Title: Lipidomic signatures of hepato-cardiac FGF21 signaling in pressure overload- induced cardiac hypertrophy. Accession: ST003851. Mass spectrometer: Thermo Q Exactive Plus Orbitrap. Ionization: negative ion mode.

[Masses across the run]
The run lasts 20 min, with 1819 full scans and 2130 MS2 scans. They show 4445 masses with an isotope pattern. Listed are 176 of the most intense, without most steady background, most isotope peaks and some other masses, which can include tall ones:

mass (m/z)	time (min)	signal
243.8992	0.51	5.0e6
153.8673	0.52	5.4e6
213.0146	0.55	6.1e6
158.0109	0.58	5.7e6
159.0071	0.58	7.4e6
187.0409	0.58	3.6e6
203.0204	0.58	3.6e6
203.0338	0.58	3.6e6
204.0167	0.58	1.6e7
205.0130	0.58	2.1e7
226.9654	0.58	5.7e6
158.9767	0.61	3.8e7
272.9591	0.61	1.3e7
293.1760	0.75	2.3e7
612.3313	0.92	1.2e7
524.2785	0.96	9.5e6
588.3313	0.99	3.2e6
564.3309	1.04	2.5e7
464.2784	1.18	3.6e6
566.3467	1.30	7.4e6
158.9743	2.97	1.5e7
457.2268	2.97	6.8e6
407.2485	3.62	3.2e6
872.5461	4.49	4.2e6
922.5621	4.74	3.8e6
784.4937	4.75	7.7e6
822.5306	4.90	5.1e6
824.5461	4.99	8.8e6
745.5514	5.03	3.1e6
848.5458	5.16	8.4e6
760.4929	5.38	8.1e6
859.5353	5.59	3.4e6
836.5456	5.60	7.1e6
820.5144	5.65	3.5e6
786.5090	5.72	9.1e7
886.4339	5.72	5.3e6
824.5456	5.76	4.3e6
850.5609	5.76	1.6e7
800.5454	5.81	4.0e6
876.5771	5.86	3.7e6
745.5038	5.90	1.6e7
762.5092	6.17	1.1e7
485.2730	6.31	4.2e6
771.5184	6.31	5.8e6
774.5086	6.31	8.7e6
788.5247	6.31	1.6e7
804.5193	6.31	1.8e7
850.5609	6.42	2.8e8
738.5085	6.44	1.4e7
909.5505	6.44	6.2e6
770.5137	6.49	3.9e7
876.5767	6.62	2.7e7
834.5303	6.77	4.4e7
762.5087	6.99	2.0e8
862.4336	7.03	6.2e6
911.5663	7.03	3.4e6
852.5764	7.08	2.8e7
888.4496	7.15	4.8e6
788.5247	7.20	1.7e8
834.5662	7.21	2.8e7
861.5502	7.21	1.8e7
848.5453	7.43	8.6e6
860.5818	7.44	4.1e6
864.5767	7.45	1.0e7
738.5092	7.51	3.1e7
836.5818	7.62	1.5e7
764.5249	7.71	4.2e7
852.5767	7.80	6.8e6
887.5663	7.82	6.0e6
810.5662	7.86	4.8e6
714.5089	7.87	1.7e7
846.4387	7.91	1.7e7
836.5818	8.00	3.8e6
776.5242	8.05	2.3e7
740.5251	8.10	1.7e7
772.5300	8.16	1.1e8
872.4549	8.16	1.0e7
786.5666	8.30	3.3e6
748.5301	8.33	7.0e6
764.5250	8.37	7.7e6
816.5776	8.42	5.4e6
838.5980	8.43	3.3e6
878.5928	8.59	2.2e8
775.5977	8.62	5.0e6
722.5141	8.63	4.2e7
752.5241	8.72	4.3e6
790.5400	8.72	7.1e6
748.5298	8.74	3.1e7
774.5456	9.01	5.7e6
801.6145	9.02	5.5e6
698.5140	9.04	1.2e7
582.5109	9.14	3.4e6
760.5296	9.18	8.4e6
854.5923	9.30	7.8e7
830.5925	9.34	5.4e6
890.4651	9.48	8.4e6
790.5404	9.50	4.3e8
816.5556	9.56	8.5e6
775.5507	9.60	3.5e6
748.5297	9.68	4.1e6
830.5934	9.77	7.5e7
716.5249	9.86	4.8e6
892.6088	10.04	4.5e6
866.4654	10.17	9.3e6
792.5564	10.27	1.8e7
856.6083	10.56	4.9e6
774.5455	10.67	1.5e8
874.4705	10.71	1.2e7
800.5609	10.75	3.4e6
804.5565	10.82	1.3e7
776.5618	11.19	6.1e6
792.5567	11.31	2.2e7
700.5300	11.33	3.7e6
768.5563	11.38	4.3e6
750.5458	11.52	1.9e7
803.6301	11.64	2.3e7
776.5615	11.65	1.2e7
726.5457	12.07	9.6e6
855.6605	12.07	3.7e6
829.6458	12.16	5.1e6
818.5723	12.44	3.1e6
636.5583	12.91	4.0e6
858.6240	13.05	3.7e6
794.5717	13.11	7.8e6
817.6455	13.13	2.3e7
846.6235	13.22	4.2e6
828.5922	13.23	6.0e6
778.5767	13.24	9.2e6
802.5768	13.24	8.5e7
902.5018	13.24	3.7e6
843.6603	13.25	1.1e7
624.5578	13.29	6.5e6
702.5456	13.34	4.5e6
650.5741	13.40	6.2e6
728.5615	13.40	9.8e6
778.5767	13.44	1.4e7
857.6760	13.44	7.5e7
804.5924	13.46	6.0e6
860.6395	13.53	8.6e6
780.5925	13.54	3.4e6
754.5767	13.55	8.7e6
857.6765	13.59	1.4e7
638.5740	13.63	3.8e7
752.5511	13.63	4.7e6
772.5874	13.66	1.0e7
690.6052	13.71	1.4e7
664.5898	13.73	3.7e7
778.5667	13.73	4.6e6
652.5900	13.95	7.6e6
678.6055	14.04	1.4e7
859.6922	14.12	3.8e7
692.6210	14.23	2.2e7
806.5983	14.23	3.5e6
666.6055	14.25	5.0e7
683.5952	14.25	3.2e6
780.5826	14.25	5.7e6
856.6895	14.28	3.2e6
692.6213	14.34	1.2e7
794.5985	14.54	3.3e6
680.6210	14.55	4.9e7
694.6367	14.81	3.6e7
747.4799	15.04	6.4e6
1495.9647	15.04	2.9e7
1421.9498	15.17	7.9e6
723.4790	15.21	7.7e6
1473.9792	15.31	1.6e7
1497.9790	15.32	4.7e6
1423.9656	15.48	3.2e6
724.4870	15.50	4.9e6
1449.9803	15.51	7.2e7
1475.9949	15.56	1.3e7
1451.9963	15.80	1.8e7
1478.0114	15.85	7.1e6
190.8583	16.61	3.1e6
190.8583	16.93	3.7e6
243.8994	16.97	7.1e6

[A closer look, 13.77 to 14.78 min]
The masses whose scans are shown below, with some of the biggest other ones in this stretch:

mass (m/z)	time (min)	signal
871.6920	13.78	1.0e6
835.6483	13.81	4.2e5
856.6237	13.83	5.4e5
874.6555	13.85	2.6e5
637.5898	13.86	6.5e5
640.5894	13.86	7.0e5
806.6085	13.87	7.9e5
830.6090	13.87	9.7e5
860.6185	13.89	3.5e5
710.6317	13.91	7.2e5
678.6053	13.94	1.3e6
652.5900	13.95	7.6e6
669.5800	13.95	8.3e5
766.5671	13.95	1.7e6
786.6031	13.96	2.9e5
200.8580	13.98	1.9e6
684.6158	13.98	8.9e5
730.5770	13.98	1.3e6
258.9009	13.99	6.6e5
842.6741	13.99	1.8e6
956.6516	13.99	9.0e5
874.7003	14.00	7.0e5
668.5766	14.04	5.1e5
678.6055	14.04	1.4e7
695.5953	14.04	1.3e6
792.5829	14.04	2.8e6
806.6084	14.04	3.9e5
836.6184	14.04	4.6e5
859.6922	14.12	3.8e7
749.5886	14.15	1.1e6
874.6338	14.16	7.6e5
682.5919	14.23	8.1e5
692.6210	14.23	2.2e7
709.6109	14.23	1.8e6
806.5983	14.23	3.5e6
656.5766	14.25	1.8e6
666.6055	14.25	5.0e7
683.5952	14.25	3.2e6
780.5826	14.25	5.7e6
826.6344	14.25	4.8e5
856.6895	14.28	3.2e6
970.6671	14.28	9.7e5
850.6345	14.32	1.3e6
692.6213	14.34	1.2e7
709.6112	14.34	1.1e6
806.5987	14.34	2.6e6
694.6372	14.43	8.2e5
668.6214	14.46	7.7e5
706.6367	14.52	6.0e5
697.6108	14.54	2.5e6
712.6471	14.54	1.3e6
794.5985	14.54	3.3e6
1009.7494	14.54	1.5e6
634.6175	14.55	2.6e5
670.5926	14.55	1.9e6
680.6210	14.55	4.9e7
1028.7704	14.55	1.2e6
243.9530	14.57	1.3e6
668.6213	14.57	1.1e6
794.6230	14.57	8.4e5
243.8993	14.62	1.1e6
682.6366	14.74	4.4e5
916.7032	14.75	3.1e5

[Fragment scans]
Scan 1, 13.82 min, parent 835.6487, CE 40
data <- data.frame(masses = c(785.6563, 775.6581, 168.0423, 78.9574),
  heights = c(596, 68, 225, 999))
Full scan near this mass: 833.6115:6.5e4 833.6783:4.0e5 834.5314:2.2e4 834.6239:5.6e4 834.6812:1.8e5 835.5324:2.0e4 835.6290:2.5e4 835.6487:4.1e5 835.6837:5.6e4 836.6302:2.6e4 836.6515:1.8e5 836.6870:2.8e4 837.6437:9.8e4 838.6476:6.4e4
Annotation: Tentative composition C46H93ClN2O6P-. Some main peaks are unassigned, so the spectrum may be mixed.

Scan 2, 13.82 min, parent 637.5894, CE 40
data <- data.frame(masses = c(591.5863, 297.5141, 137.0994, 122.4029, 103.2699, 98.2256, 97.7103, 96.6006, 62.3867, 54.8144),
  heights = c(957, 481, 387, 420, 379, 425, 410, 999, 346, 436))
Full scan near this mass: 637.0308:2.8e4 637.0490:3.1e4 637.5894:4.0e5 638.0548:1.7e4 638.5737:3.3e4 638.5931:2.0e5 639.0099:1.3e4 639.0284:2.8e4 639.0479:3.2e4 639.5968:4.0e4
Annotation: Ion formula C39H77N2O4-; adduct and structure open. A better scan would help confirm this. Some main peaks are unassigned, so the spectrum may be mixed.

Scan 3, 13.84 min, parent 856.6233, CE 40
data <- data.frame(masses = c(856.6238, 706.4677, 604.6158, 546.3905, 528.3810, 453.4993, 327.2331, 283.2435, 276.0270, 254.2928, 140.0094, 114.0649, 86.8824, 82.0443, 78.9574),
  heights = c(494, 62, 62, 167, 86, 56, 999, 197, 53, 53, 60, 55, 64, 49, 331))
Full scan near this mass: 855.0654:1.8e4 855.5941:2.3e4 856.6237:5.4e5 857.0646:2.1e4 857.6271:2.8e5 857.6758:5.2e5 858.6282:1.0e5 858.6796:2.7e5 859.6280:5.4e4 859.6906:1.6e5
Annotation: Tentatively the lipid PE O-46:8 (C51H88NO7P, [M-H]-). Estimated probability 0.58.
Peak formulas, by exact mass:
  856.6238 C51H87NO7P- precursor
  528.3810 C29H55NO5P-
  327.2331 C22H31O2-
  283.2435 C21H31-
  276.0270 C9H11NO7P-

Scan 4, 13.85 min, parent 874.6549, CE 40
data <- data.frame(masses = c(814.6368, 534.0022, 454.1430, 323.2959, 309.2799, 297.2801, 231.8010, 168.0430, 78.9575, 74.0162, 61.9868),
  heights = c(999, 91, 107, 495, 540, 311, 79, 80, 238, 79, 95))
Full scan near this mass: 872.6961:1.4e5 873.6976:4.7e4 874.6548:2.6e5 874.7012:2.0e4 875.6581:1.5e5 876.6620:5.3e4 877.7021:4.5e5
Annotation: PC 19:0_20:1, C47H92NO8P, [M+HCOO]-; phosphatidylcholine by its class-specific fragments.
Peak formulas, by exact mass:
  323.2959 C21H39O2-
  309.2799 C20H37O2-
  297.2801 C19H37O2-
  168.0430 C4H11NO4P-

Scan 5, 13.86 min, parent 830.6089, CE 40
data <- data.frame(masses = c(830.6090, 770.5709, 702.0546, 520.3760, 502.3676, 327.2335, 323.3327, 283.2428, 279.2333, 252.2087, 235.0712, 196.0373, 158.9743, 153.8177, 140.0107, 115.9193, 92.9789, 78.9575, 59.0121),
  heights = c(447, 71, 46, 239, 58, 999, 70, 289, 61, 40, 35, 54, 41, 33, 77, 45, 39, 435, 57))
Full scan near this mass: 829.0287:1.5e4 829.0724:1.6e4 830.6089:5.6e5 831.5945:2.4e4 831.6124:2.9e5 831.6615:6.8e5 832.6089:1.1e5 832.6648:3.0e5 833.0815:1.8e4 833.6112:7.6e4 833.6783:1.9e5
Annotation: Tentatively the lipid PE O-44:7 (C49H86NO7P, [M-H]-). Estimated probability 0.50.
Peak formulas, by exact mass:
  830.6090 C49H85NO7P- precursor
  520.3760 C27H55NO6P-
  502.3676 C27H53NO5P-
  327.2335 C22H31O2-
  283.2428 C21H31-
  279.2333 C18H31O2-
  196.0373 C5H11NO5P-
  140.0107 C2H7NO4P-

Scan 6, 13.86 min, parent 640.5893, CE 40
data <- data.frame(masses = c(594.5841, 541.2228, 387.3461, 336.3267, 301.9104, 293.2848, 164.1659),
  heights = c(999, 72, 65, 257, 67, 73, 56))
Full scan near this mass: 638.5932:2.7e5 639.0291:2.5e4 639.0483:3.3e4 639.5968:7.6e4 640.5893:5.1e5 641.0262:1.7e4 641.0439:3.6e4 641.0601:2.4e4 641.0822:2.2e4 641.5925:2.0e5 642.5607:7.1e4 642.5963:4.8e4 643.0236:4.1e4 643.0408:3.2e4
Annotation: Ion formula C39H78NO5-; adduct and structure open. Estimated probability 0.99.
Peak formulas, by exact mass:
  594.5841 C38H76NO3-
  336.3267 C22H42NO-
  293.2848 C20H37O-

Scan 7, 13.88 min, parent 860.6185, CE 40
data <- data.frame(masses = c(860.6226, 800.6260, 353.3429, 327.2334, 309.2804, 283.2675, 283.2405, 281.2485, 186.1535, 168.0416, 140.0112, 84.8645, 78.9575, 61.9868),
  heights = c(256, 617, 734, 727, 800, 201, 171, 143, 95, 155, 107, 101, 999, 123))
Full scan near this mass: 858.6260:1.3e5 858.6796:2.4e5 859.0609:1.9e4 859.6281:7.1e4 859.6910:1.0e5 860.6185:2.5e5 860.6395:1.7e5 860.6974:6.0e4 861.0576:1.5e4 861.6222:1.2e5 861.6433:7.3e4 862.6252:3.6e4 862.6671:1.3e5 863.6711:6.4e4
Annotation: Fragments are those of a phosphatidylethanolamine. Mass fits PE 22:6_23:0, C50H88NO8P, as [M-H]-.
Peak formulas, by exact mass:
  860.6226 C50H87NO8P- precursor
  353.3429 C23H45O2-
  327.2334 C22H31O2-
  309.2804 C20H37O2-
  281.2485 C18H33O2-
  140.0112 C2H7NO4P-

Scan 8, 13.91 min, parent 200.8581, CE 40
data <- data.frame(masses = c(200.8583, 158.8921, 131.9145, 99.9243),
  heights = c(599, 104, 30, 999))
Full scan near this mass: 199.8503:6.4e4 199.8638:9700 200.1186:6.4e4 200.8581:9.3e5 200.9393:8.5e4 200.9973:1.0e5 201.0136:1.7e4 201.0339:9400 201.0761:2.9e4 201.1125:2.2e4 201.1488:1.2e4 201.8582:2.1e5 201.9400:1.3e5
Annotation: Likely inorganic or metal-containing ion. Estimated probability 0.80.

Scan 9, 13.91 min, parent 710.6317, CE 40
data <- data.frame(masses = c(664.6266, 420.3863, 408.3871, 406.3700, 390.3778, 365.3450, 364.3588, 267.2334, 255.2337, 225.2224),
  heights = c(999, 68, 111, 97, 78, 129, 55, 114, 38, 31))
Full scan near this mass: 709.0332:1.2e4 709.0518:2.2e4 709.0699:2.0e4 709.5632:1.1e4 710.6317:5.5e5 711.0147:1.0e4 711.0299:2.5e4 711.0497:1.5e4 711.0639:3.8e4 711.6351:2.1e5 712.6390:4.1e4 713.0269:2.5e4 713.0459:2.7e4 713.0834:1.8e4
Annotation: Ion formula C43H84NO6-; adduct and structure open.

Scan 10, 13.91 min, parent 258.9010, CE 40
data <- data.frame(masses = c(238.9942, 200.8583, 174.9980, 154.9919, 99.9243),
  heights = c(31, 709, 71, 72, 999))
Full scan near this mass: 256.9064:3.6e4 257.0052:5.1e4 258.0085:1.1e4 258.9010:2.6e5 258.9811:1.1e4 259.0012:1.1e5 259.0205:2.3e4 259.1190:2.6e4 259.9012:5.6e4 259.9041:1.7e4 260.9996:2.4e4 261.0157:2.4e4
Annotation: Likely inorganic or metal-containing ion. Estimated probability 0.80.

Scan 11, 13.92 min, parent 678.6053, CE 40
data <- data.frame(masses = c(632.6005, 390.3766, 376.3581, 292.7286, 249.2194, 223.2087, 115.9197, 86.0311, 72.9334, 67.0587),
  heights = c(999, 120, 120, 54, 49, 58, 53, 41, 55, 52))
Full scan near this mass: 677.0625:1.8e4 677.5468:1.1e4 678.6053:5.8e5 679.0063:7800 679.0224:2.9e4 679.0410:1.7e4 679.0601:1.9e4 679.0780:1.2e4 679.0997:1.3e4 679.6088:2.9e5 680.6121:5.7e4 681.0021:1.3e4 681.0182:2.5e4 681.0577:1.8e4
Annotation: Ion formula C42H80NO5-; adduct and structure open. A better scan would help confirm this.

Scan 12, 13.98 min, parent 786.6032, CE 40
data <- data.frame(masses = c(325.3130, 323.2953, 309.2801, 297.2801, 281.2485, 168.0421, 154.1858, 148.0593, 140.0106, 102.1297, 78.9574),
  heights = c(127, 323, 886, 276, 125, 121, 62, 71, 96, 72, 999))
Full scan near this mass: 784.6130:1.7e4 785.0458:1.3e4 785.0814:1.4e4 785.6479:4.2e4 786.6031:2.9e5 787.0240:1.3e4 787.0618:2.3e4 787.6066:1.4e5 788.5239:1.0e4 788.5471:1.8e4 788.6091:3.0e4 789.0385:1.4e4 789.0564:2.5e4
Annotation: Level 3: PE 19:0_20:1 | C44H86NO8P | [M-H]-.
Peak formulas, by exact mass:
  323.2953 C21H39O2-
  309.2801 C20H37O2-
  297.2801 C19H37O2-
  281.2485 C18H33O2-
  168.0421 C4H11NO4P-
  102.1297 C6H16N-

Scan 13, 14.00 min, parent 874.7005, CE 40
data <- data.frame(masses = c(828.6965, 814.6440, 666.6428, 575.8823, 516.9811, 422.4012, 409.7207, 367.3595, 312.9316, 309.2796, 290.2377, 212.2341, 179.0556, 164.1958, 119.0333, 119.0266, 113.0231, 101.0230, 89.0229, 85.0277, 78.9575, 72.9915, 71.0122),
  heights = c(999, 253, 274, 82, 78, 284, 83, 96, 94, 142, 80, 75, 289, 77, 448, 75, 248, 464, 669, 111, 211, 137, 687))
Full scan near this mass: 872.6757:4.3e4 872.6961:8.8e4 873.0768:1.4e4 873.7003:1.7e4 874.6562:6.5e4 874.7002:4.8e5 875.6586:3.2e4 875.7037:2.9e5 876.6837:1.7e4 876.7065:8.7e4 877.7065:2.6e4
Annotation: Ion formula C49H96NO11-; adduct and structure open.

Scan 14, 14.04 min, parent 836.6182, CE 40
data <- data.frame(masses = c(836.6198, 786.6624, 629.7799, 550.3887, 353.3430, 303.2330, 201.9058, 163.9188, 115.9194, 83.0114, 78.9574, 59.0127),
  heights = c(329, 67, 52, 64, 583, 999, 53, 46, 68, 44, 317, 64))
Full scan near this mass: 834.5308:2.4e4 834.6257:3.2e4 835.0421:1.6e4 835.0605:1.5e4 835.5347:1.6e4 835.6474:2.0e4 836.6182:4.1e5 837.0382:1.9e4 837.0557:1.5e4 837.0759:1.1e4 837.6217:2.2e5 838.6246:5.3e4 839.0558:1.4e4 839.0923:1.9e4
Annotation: Likely formula C48H88NO8P ([M-H]-, ion C48H87NO8P-). Estimated probability 0.96.
Peak formulas, by exact mass:
  836.6198 C48H87NO8P- precursor
  550.3887 C28H57NO7P-
  353.3430 C23H45O2-
  303.2330 C20H31O2-

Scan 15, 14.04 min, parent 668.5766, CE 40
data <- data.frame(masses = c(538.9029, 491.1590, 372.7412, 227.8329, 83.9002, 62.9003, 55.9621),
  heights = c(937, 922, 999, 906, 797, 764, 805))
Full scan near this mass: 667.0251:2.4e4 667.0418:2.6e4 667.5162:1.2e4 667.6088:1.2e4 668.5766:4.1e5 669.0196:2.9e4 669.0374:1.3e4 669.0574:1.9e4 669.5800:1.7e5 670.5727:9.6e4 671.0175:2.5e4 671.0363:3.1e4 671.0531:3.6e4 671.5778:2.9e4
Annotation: Likely inorganic or metal-containing ion. Estimated probability 0.65.

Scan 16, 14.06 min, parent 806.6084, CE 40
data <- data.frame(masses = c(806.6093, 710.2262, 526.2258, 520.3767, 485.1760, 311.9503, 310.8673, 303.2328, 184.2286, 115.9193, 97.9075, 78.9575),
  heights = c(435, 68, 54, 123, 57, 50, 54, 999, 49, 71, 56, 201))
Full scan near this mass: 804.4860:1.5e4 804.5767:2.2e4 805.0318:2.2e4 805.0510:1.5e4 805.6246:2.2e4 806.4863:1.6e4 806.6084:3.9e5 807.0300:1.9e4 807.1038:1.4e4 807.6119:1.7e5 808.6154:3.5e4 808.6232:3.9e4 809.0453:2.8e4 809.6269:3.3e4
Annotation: Likely formula C47H86NO7P ([M-H]-, ion C47H85NO7P-). A better scan would help confirm this. Estimated probability 0.78.
Peak formulas, by exact mass:
  806.6093 C47H85NO7P- precursor
  520.3767 C27H55NO6P-
  303.2328 C20H31O2-

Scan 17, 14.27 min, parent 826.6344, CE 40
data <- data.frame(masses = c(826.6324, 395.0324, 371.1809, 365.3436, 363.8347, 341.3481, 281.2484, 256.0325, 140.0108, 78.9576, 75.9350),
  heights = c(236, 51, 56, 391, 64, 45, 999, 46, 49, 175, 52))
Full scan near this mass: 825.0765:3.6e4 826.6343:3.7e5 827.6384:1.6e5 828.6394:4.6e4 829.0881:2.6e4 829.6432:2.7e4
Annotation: Lipid: PE 18:1_24:1 (C47H90NO8P, [M-H]-). Chain lengths come from the fragments; sn-positions and double-bond positions are open.
Peak formulas, by exact mass:
  826.6324 C47H89NO8P- precursor
  281.2484 C18H33O2-
  140.0108 C2H7NO4P-

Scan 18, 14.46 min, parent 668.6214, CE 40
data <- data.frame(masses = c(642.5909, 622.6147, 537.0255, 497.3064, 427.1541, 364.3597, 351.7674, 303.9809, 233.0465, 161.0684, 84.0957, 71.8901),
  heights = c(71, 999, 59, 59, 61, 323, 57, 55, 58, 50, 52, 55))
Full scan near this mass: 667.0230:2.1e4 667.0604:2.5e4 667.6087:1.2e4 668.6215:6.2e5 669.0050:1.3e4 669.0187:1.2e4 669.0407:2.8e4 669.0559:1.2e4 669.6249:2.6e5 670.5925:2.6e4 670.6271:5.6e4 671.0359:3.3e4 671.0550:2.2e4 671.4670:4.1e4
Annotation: Ion formula C41H82NO5-; adduct and structure open. Estimated probability 0.92.
Peak formulas, by exact mass:
  622.6147 C40H80NO3-

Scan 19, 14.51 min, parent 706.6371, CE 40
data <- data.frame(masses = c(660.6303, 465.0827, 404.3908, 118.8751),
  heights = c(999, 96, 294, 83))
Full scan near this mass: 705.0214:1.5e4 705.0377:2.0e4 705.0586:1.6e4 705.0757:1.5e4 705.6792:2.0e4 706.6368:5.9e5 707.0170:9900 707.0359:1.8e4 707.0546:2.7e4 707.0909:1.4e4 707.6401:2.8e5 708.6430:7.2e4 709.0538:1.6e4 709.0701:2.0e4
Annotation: Ion formula C44H84NO5-; adduct and structure open. Estimated probability 0.94.
Peak formulas, by exact mass:
  660.6303 C43H82NO3-

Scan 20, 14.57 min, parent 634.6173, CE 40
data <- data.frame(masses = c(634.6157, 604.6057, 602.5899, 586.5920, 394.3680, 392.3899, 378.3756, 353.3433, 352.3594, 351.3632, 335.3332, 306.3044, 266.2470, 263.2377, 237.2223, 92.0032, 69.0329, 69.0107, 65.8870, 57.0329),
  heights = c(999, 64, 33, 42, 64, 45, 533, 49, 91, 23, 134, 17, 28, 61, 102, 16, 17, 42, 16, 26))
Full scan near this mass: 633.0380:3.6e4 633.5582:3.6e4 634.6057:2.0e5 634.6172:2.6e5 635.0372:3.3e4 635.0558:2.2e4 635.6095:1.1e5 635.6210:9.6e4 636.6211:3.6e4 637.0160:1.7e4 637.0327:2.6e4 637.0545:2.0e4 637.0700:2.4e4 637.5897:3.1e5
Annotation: Ion formula C41H80NO3-; adduct and structure open. The spectrum may be mixed.

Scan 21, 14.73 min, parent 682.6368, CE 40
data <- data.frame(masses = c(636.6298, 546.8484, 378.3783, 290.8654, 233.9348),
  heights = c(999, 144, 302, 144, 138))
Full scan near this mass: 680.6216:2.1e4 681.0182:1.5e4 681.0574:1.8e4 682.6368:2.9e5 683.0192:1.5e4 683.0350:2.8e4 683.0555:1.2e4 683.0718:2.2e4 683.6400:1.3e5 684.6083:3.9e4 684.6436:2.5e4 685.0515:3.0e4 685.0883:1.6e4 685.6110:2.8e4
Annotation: Ion formula C42H84NO5-; adduct and structure open. Estimated probability 0.99.
Peak formulas, by exact mass:
  636.6298 C41H82NO3-

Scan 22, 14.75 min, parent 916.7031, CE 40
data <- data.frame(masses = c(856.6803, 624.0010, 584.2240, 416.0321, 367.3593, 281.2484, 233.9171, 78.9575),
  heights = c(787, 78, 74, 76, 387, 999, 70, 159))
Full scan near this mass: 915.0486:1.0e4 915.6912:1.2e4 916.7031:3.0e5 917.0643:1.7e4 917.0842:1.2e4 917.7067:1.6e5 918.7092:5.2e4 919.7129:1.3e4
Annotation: Fragments are those of a phosphatidylcholine. Mass fits PC 18:1_24:0, C50H98NO8P, as [M+HCOO]-.
Peak formulas, by exact mass:
  856.6803 C49H95NO8P-
  281.2484 C18H33O2-

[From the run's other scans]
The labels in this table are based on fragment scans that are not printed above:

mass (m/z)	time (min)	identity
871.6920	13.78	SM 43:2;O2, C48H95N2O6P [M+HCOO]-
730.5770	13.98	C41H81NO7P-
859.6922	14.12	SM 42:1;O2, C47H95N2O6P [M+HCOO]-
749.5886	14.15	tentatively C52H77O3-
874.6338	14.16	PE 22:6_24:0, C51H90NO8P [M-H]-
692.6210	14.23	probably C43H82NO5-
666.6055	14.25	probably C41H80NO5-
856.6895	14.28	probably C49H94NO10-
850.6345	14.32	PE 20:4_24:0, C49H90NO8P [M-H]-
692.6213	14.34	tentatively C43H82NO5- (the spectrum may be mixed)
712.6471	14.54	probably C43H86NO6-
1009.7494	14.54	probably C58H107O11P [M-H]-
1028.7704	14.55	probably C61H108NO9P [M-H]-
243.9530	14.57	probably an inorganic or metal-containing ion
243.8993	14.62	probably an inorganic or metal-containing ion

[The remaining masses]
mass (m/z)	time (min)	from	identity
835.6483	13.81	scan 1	tentatively C46H93ClN2O6P- (the spectrum may be mixed)
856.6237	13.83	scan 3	tentatively PE O-46:8, C51H88NO7P [M-H]-
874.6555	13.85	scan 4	PC 19:0_20:1, C47H92NO8P [M+HCOO]-
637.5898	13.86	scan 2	probably C39H77N2O4- (the spectrum may be mixed)
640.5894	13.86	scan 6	C39H78NO5-
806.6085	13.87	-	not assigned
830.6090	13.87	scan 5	tentatively PE O-44:7, C49H86NO7P [M-H]-
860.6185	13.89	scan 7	PE 22:6_23:0, C50H88NO8P [M-H]-
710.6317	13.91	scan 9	probably C43H84NO6-
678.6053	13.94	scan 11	probably C42H80NO5-
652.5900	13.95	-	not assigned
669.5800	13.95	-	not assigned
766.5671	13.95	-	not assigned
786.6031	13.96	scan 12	PE 19:0_20:1, C44H86NO8P [M-H]-
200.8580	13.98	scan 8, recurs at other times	probably an inorganic or metal-containing ion (perhaps background, or a peak's tail)
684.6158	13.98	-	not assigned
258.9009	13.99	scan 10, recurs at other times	probably an inorganic or metal-containing ion (perhaps background, or a peak's tail)
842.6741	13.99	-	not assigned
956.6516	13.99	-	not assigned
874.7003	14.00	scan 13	probably C49H96NO11-
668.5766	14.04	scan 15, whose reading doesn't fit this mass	not assigned
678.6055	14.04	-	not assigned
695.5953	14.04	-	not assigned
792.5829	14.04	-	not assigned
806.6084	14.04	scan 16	probably C47H86NO7P [M-H]-
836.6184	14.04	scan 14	probably C48H88NO8P [M-H]-
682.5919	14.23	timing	probably [M+Cl]- of the molecule that gives 692.6210 (C42H81NO3)
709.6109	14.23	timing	probably [M+NO3]- of the molecule that gives 692.6210 (C42H81NO3)
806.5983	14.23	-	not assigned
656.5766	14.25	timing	probably [M+Cl]- of the molecule that gives 666.6055 (C40H79NO3)
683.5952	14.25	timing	probably [M+NO3]- of the molecule that gives 666.6055 (C40H79NO3)
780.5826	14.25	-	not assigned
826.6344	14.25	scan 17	PE 18:1_24:1, C47H90NO8P [M-H]-
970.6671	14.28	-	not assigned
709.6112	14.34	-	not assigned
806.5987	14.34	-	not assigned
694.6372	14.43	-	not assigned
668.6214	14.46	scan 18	C41H82NO5-
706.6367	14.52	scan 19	C44H84NO5-
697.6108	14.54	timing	probably [M+NO3]- of the molecule that gives 634.6175 (C41H81NO3)
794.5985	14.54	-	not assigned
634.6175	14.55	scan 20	probably C41H80NO3- (the spectrum may be mixed), which with 680.6210, 670.5926 and 697.6108 fits [M-H]- of C41H81NO3
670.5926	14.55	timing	probably [M+Cl]- of the molecule that gives 634.6175 (C41H81NO3)
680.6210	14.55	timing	probably [M+HCOO]- of the molecule that gives 634.6175 (C41H81NO3)
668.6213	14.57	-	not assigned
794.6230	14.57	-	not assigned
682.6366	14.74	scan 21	C42H84NO5-
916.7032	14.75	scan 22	PC 18:1_24:0, C50H98NO8P [M+HCOO]-

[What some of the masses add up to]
- At 14.23 min, 3 masses probably come from one molecule, C42H81NO3: 692.6210 [M+HCOO]-, 682.5919 [M+Cl]- and 709.6109 [M+NO3]-.
- At 14.25 min, 3 masses probably come from one molecule, C40H79NO3: 666.6055 [M+HCOO]-, 656.5766 [M+Cl]- and 683.5952 [M+NO3]-.
- At 14.55 min, 4 masses probably come from one molecule, C41H81NO3: 634.6175 [M-H]-, 680.6210 [M+HCOO]-, 670.5926 [M+Cl]- and 697.6108 [M+NO3]-.